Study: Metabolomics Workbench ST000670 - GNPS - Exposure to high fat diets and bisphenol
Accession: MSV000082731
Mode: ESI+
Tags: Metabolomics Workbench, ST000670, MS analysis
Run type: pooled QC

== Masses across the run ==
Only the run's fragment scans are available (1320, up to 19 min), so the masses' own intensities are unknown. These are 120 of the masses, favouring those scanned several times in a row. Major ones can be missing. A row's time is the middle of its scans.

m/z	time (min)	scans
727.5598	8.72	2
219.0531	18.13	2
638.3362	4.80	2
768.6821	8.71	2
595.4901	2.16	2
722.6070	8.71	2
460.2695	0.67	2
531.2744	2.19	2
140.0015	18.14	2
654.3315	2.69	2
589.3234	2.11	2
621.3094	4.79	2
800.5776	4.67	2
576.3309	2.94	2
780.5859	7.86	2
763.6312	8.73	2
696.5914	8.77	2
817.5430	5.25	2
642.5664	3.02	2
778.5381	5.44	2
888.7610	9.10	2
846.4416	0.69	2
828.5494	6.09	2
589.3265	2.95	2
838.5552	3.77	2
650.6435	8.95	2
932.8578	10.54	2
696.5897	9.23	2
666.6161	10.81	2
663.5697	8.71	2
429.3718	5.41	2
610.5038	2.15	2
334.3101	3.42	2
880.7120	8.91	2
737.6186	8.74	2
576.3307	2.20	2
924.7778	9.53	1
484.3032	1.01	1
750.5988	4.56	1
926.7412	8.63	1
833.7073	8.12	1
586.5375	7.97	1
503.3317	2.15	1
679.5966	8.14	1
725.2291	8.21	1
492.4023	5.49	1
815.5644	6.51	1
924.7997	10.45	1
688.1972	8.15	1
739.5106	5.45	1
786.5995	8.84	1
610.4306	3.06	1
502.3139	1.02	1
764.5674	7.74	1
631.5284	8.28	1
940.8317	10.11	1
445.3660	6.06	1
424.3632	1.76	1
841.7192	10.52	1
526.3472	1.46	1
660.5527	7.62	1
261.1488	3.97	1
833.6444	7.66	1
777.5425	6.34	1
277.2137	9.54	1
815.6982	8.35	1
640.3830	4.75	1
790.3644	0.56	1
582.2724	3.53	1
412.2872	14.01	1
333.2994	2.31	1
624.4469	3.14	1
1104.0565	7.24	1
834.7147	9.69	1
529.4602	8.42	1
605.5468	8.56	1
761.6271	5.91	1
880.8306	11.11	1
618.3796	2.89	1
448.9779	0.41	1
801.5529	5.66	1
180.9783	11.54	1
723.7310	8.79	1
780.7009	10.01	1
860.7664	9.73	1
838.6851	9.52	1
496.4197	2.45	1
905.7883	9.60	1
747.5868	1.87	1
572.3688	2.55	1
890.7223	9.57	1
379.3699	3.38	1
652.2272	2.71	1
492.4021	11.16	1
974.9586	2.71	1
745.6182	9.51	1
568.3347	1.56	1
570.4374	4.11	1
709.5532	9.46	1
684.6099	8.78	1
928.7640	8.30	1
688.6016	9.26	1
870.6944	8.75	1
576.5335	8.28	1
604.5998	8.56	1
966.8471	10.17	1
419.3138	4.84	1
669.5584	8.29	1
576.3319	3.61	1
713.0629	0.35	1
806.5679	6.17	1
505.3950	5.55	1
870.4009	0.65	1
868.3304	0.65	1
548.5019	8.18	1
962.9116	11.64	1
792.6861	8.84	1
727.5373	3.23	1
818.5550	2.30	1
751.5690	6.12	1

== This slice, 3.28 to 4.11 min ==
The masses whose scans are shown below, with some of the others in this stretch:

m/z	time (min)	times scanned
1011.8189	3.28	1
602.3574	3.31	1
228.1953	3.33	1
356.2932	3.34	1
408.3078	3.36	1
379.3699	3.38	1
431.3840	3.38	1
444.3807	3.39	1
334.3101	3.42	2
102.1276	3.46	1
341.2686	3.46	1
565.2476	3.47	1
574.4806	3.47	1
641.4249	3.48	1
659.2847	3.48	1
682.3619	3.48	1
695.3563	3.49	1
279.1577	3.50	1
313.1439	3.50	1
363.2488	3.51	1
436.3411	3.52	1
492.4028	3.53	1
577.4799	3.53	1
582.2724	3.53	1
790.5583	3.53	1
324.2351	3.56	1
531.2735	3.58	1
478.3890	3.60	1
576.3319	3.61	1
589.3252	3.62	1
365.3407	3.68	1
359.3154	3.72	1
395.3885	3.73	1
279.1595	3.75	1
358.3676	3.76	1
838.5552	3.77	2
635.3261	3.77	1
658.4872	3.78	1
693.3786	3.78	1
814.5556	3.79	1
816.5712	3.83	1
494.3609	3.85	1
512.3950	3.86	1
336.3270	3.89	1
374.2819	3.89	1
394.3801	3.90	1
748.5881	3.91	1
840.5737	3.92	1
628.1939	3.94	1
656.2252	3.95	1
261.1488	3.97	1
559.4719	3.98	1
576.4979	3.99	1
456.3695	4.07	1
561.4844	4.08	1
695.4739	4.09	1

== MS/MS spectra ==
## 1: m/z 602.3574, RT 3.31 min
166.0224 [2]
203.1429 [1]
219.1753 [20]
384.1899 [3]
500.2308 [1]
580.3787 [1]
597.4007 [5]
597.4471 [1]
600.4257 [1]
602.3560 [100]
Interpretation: [M+Na]+ of C34H49N3O5, probably Cn1c(=O)n(Cc2cc(C(C)(C)C)c(O)c(C(C)(C)C)c2)c(=O)n(Cc2cc(C(C)(C)C)c(O)c(C(C)(C)C)c2)c1=O. (p = 0.77). Likely class: Benzene and substituted derivatives.
Chance of each structure for C34H49N3O5 [M+Na]+:
Cn1c(=O)n(Cc2cc(C(C)(C)C)c(O)c(C(C)(C)C)c2)c(=O)n(Cc2cc(C(C)(C)C)c(O)c(C(C)(C)C)c2)c1=O: 0.77
not listed: 0.23
Peaks:
166.0224 C4H5N3NaO3+
203.1429 C14H19O+
219.1753 C15H23O+ (*Cc1cc(C(C)(C)C)c(O)c(C(C)(C)C)c1)
602.3560 C34H49N3NaO5+ precursor

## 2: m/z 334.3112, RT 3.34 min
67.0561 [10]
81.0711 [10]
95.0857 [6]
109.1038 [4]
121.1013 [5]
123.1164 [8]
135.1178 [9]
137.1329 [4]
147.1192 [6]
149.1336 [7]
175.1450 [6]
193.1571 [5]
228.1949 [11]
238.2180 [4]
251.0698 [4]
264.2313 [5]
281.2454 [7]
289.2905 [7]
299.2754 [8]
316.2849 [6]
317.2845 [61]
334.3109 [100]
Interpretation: Tentative composition C22H40NO+. (p = 0.52).
Peaks:
95.0857 C7H11+
121.1013 C9H13+
123.1164 C9H15+
135.1178 C10H15+
137.1329 C10H17+
149.1336 C11H17+
238.2180 C15H28NO+ (C7H12 lost)
264.2313 C17H30NO+ (C5H10 lost)
289.2905 C21H37+ (CH3NO lost)
299.2754 C22H35+ (H2O + NH3 lost)
317.2845 C22H37O+ (NH3 lost)
334.3109 C22H40NO+ precursor

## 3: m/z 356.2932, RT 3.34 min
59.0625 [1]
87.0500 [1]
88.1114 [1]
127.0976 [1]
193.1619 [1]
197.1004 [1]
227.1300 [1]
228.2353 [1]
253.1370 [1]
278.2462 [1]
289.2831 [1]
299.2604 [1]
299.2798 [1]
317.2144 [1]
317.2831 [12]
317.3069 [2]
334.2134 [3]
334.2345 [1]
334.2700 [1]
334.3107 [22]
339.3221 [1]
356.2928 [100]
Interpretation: Tentative composition C22H39NNaO+. This ion alone may not settle the call.

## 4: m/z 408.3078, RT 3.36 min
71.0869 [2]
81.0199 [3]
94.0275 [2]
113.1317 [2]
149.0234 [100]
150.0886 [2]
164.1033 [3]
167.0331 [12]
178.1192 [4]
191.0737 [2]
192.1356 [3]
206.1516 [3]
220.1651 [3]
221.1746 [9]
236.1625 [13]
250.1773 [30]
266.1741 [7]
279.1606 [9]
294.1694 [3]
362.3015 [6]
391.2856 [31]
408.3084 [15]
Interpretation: C24H42NO4+; most likely C24H38O4 as [M+NH4]+. No structure assigned. (p = 0.86). Likely class: Benzene and substituted derivatives.
Peaks:
149.0234 C8H5O3+
167.0331 C8H7O4+
221.1746 C11H25O4+
266.1741 C15H24NO3+
279.1606 C16H23O4+
391.2856 C24H39O4+ (NH3 lost)
408.3084 C24H42NO4+ precursor

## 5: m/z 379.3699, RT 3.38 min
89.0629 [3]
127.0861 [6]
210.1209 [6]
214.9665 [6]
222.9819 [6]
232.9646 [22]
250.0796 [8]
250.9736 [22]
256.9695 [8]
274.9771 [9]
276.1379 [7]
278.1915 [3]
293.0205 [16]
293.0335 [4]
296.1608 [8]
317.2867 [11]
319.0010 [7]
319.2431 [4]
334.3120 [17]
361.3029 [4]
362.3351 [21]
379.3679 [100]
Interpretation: Tentative composition C24H47N2O+. This scan alone may not settle the call.

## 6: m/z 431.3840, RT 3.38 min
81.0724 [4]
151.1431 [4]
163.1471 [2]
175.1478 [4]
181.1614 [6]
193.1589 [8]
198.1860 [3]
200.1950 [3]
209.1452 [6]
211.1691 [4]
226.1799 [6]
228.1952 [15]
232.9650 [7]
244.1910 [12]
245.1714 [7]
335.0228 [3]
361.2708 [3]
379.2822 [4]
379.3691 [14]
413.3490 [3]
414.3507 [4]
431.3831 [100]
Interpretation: Formula candidates: C24H51N2O4+ 0.15.

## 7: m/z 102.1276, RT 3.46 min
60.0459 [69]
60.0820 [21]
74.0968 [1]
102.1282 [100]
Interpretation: Tentative composition C6H16N+.

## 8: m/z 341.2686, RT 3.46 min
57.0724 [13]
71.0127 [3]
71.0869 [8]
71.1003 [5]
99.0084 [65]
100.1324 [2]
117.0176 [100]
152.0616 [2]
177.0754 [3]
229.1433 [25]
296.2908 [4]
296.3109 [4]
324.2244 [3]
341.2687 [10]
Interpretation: [M+H]+ of C20H36O4, probably Bis(2-ethylhexyl), CCCCC(CC)COC(=O)C=CC(=O)OCC(CC)CCCC. (p = 0.80). Likely class: Fatty Acyls.
Chance of each structure for C20H36O4 [M+H]+:
Bis(2-ethylhexyl), CCCCC(CC)COC(=O)C=CC(=O)OCC(CC)CCCC: 0.80
not listed: 0.20
Peaks:
99.0084 C4H3O3+
117.0176 C4H5O4+
229.1433 C12H21O4+ (*OC(=O)C=CC(=O)OCC(CC)CCCC)
341.2687 C20H37O4+ precursor

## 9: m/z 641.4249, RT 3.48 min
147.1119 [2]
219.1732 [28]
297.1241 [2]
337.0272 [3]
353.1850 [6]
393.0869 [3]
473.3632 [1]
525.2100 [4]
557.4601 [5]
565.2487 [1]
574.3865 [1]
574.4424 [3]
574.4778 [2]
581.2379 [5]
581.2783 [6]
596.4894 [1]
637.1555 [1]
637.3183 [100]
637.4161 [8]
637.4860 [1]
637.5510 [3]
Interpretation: Tentative composition C32H63N2NaO7P+. This ion alone may not settle the call. Some main peaks are unassigned, so the spectrum may be mixed.

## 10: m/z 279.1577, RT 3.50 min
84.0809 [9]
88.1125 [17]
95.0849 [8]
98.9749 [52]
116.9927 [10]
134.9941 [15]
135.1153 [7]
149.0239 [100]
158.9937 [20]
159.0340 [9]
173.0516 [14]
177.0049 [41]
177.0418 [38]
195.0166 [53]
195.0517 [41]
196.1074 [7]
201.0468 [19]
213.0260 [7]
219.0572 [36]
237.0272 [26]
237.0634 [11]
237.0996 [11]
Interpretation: C16H23O4+; most likely C16H22O4 as [M+H]+. No structure assigned. Some main peaks are unassigned, so the spectrum may be mixed.

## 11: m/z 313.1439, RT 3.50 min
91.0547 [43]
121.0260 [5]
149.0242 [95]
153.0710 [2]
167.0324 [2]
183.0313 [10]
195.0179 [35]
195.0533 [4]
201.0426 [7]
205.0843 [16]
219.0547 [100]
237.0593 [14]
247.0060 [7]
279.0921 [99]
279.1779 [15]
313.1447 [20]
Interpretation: Tentative composition C19H21O4+. Some main peaks are unassigned, so the spectrum may be mixed.

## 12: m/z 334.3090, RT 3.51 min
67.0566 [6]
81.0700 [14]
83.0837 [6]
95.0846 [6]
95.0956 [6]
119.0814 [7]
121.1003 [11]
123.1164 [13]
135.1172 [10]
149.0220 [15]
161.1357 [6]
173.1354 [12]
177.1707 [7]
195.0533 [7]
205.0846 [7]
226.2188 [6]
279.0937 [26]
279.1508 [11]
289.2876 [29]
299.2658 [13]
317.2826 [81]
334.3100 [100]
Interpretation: Tentative composition C22H40NO+. (p = 0.90).
Peaks:
81.0700 C6H9+
121.1003 C9H13+
123.1164 C9H15+
135.1172 C10H15+
289.2876 C21H37+ (CH3NO lost)
317.2826 C22H37O+ (NH3 lost)
334.3100 C22H40NO+ precursor

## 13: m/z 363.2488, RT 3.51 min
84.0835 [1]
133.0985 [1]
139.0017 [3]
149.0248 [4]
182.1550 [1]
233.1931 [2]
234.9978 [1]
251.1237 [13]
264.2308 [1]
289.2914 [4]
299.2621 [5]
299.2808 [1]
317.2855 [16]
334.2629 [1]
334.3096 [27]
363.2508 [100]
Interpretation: Elutes with scan 8, and the two masses fit one molecule, C20H36O4, as [M+H]+ there and [M+Na]+ here. So this ion is probably C20H36NaO4+.

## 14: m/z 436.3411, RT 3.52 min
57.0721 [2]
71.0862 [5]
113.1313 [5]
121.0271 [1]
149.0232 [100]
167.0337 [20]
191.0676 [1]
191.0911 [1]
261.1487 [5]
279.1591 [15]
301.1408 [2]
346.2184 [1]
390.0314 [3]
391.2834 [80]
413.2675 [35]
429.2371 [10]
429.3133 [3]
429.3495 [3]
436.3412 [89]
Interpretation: C26H46NO4+; most likely C26H42O4 as [M+NH4]+. No structure assigned. (p = 0.88). Likely class: Benzene and substituted derivatives. This scan alone may not settle the call.
Peaks:
71.0862 C5H11+
149.0232 C8H5O3+
167.0337 C8H7O4+
279.1591 C16H23O4+
391.2834 C24H39O4+ (C2H7N lost)
436.3412 C26H46NO4+ precursor

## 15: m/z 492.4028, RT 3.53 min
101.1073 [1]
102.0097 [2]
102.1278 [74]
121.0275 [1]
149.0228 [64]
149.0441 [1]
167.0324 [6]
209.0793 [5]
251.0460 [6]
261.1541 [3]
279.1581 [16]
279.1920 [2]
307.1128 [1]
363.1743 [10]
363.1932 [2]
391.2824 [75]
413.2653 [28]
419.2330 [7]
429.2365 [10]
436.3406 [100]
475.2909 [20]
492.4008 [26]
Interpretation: Tentative composition C30H54NO4+. (p = 0.79).
Peaks:
102.1278 C6H16N+
149.0228 C8H5O3+
279.1581 C16H23O4+
391.2824 C24H39O4+
436.3406 C26H46NO4+ (C4H8 lost)
492.4008 C30H54NO4+ precursor

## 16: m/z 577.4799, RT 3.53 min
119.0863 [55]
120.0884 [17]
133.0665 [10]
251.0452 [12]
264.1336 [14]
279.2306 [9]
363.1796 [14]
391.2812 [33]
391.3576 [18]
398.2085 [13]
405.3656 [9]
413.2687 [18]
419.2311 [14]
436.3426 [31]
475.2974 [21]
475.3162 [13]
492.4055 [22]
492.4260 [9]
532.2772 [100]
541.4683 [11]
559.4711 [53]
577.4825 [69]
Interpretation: Tentative composition C36H65O5+.

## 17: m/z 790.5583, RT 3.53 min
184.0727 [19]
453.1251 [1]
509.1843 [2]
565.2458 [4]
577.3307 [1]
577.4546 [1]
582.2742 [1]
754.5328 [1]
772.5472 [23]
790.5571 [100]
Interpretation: Tentative composition C42H81NO10P+. (p = 0.69).
Peaks:
184.0727 C5H15NO4P+
772.5472 C42H79NO9P+ (H2O lost)
790.5571 C42H81NO10P+ precursor

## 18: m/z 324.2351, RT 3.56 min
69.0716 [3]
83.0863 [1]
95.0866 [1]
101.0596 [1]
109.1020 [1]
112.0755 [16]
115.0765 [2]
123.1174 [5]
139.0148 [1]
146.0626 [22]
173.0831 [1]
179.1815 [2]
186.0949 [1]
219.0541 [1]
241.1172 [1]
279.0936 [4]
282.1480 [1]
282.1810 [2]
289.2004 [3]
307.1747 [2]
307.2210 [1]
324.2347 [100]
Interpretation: Tentative composition C19H34NOS+. (p = 0.51).
Peaks:
112.0755 C6H10NO+
123.1174 C9H15+
146.0626 C6H12NOS+
186.0949 C9H16NOS+
289.2004 C19H29S+ (H2O + NH3 lost)
324.2347 C19H34NOS+ precursor

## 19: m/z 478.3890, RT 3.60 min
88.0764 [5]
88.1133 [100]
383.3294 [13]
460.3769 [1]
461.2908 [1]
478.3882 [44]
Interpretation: Tentative composition C29H52NO4+. This scan alone may not settle the call.

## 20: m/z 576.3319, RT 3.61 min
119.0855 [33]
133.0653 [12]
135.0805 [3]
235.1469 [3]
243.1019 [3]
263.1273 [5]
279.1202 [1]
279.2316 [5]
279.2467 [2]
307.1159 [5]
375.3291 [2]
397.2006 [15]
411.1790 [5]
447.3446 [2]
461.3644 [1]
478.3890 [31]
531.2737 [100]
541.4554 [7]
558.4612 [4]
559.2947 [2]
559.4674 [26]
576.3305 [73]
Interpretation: Neutral losses: C2H7N to 531.2737. By mass alone: 119.0855 C9H11+.

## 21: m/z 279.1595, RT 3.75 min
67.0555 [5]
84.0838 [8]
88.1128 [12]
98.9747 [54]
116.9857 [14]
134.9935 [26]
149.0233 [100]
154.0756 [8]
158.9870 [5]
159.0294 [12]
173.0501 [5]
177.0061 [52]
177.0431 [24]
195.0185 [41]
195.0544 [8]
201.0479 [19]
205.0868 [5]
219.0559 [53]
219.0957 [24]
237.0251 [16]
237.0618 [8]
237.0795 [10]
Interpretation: C16H23O4+; most likely C16H22O4 as [M+H]+. No structure assigned. Some main peaks are unassigned, so the spectrum may be mixed.

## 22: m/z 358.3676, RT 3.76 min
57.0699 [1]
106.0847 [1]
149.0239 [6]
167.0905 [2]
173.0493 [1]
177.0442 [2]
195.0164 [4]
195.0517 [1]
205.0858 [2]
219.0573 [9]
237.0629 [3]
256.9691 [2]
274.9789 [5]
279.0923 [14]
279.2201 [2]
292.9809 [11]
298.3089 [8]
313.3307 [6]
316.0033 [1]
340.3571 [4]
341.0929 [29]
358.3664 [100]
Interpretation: Tentative composition C22H48NO2+.

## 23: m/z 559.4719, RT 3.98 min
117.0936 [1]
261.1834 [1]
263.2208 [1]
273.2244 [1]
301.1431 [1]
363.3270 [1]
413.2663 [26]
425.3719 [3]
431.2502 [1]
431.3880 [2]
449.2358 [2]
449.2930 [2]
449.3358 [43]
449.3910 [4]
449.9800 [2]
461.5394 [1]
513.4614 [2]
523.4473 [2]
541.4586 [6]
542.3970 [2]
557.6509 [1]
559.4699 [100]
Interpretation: Tentative composition C36H63O4+. This ion alone may not settle the call.

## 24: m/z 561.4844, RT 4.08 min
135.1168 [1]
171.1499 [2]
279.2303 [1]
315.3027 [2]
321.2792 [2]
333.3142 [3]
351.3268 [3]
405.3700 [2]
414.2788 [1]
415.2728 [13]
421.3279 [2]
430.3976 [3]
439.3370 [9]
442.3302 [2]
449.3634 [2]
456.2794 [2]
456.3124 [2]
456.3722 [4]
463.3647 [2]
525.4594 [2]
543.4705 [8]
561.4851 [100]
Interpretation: By mass alone: 171.1499 C9H19N2O+, 135.1168 C10H15+.

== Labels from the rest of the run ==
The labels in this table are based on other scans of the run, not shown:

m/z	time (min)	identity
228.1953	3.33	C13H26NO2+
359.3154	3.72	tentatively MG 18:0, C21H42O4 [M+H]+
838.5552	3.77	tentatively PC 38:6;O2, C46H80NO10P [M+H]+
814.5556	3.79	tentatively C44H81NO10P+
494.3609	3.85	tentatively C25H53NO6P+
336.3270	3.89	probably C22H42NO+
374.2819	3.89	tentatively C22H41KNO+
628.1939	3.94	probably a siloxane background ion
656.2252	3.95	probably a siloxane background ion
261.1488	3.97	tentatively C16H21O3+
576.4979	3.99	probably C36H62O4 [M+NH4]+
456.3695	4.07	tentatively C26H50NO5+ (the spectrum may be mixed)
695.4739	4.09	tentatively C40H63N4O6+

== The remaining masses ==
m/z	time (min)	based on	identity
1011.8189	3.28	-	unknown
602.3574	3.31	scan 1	likely Cn1c(=O)n(Cc2cc(C(C)(C)C)c(O)c(C(C)(C)C)c2)c(=O)n(Cc2cc(C(C)(C)C)c(O)c(C(C)(C)C)c2)c1=O, C34H49N3O5 [M+Na]+, usually a lab contaminant
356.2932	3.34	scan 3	tentatively C22H39NNaO+
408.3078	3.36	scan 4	probably C24H38O4 [M+NH4]+
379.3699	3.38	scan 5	tentatively C24H47N2O+
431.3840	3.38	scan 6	unknown
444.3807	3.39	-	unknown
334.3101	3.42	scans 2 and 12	tentatively C22H40NO+
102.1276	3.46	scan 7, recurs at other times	tentatively C6H16N+ (perhaps background, or a peak's tail)
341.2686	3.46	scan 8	likely Bis(2-ethylhexyl), C20H36O4 [M+H]+, usually a lab contaminant
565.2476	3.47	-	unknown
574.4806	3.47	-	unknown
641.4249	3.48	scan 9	tentatively C32H63N2NaO7P+ (the spectrum may be mixed)
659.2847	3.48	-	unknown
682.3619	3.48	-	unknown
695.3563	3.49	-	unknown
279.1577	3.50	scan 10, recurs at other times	probably C16H22O4 [M+H]+ (the spectrum may be mixed) (perhaps background, or a peak's tail)
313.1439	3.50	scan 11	tentatively C19H21O4+ (the spectrum may be mixed)
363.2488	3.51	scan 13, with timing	probably [M+Na]+ of the molecule that gives 341.2686 (likely Bis(2-ethylhexyl)), usually a lab contaminant
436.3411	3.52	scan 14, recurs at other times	probably C26H42O4 [M+NH4]+ (perhaps background, or a peak's tail)
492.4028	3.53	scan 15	tentatively C30H54NO4+
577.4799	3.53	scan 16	tentatively C36H65O5+
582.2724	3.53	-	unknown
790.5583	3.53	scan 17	tentatively C42H81NO10P+
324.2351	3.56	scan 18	tentatively C19H34NOS+
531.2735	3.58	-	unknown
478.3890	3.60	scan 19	tentatively C29H52NO4+
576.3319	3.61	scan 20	unknown
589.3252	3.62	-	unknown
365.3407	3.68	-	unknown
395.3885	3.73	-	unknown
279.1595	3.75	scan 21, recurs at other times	probably C16H22O4 [M+H]+ (the spectrum may be mixed) (perhaps background, or a peak's tail)
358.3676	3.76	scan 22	tentatively C22H48NO2+
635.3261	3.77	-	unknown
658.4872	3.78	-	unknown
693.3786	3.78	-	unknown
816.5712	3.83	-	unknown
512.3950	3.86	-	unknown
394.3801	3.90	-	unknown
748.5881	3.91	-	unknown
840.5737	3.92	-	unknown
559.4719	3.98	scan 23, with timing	probably [M+H]+ of the molecule that gives 576.4979 (C36H62O4)
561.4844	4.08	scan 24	unknown

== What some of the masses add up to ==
- At 3.46 min, 2 masses probably come from one molecule, likely Bis(2-ethylhexyl) (C20H36O4), usually a lab contaminant: 341.2686 [M+H]+ and 363.2488 [M+Na]+.
- At 3.99 min, 2 masses probably come from one molecule, C36H62O4: 576.4979 [M+NH4]+ and 559.4719 [M+H]+.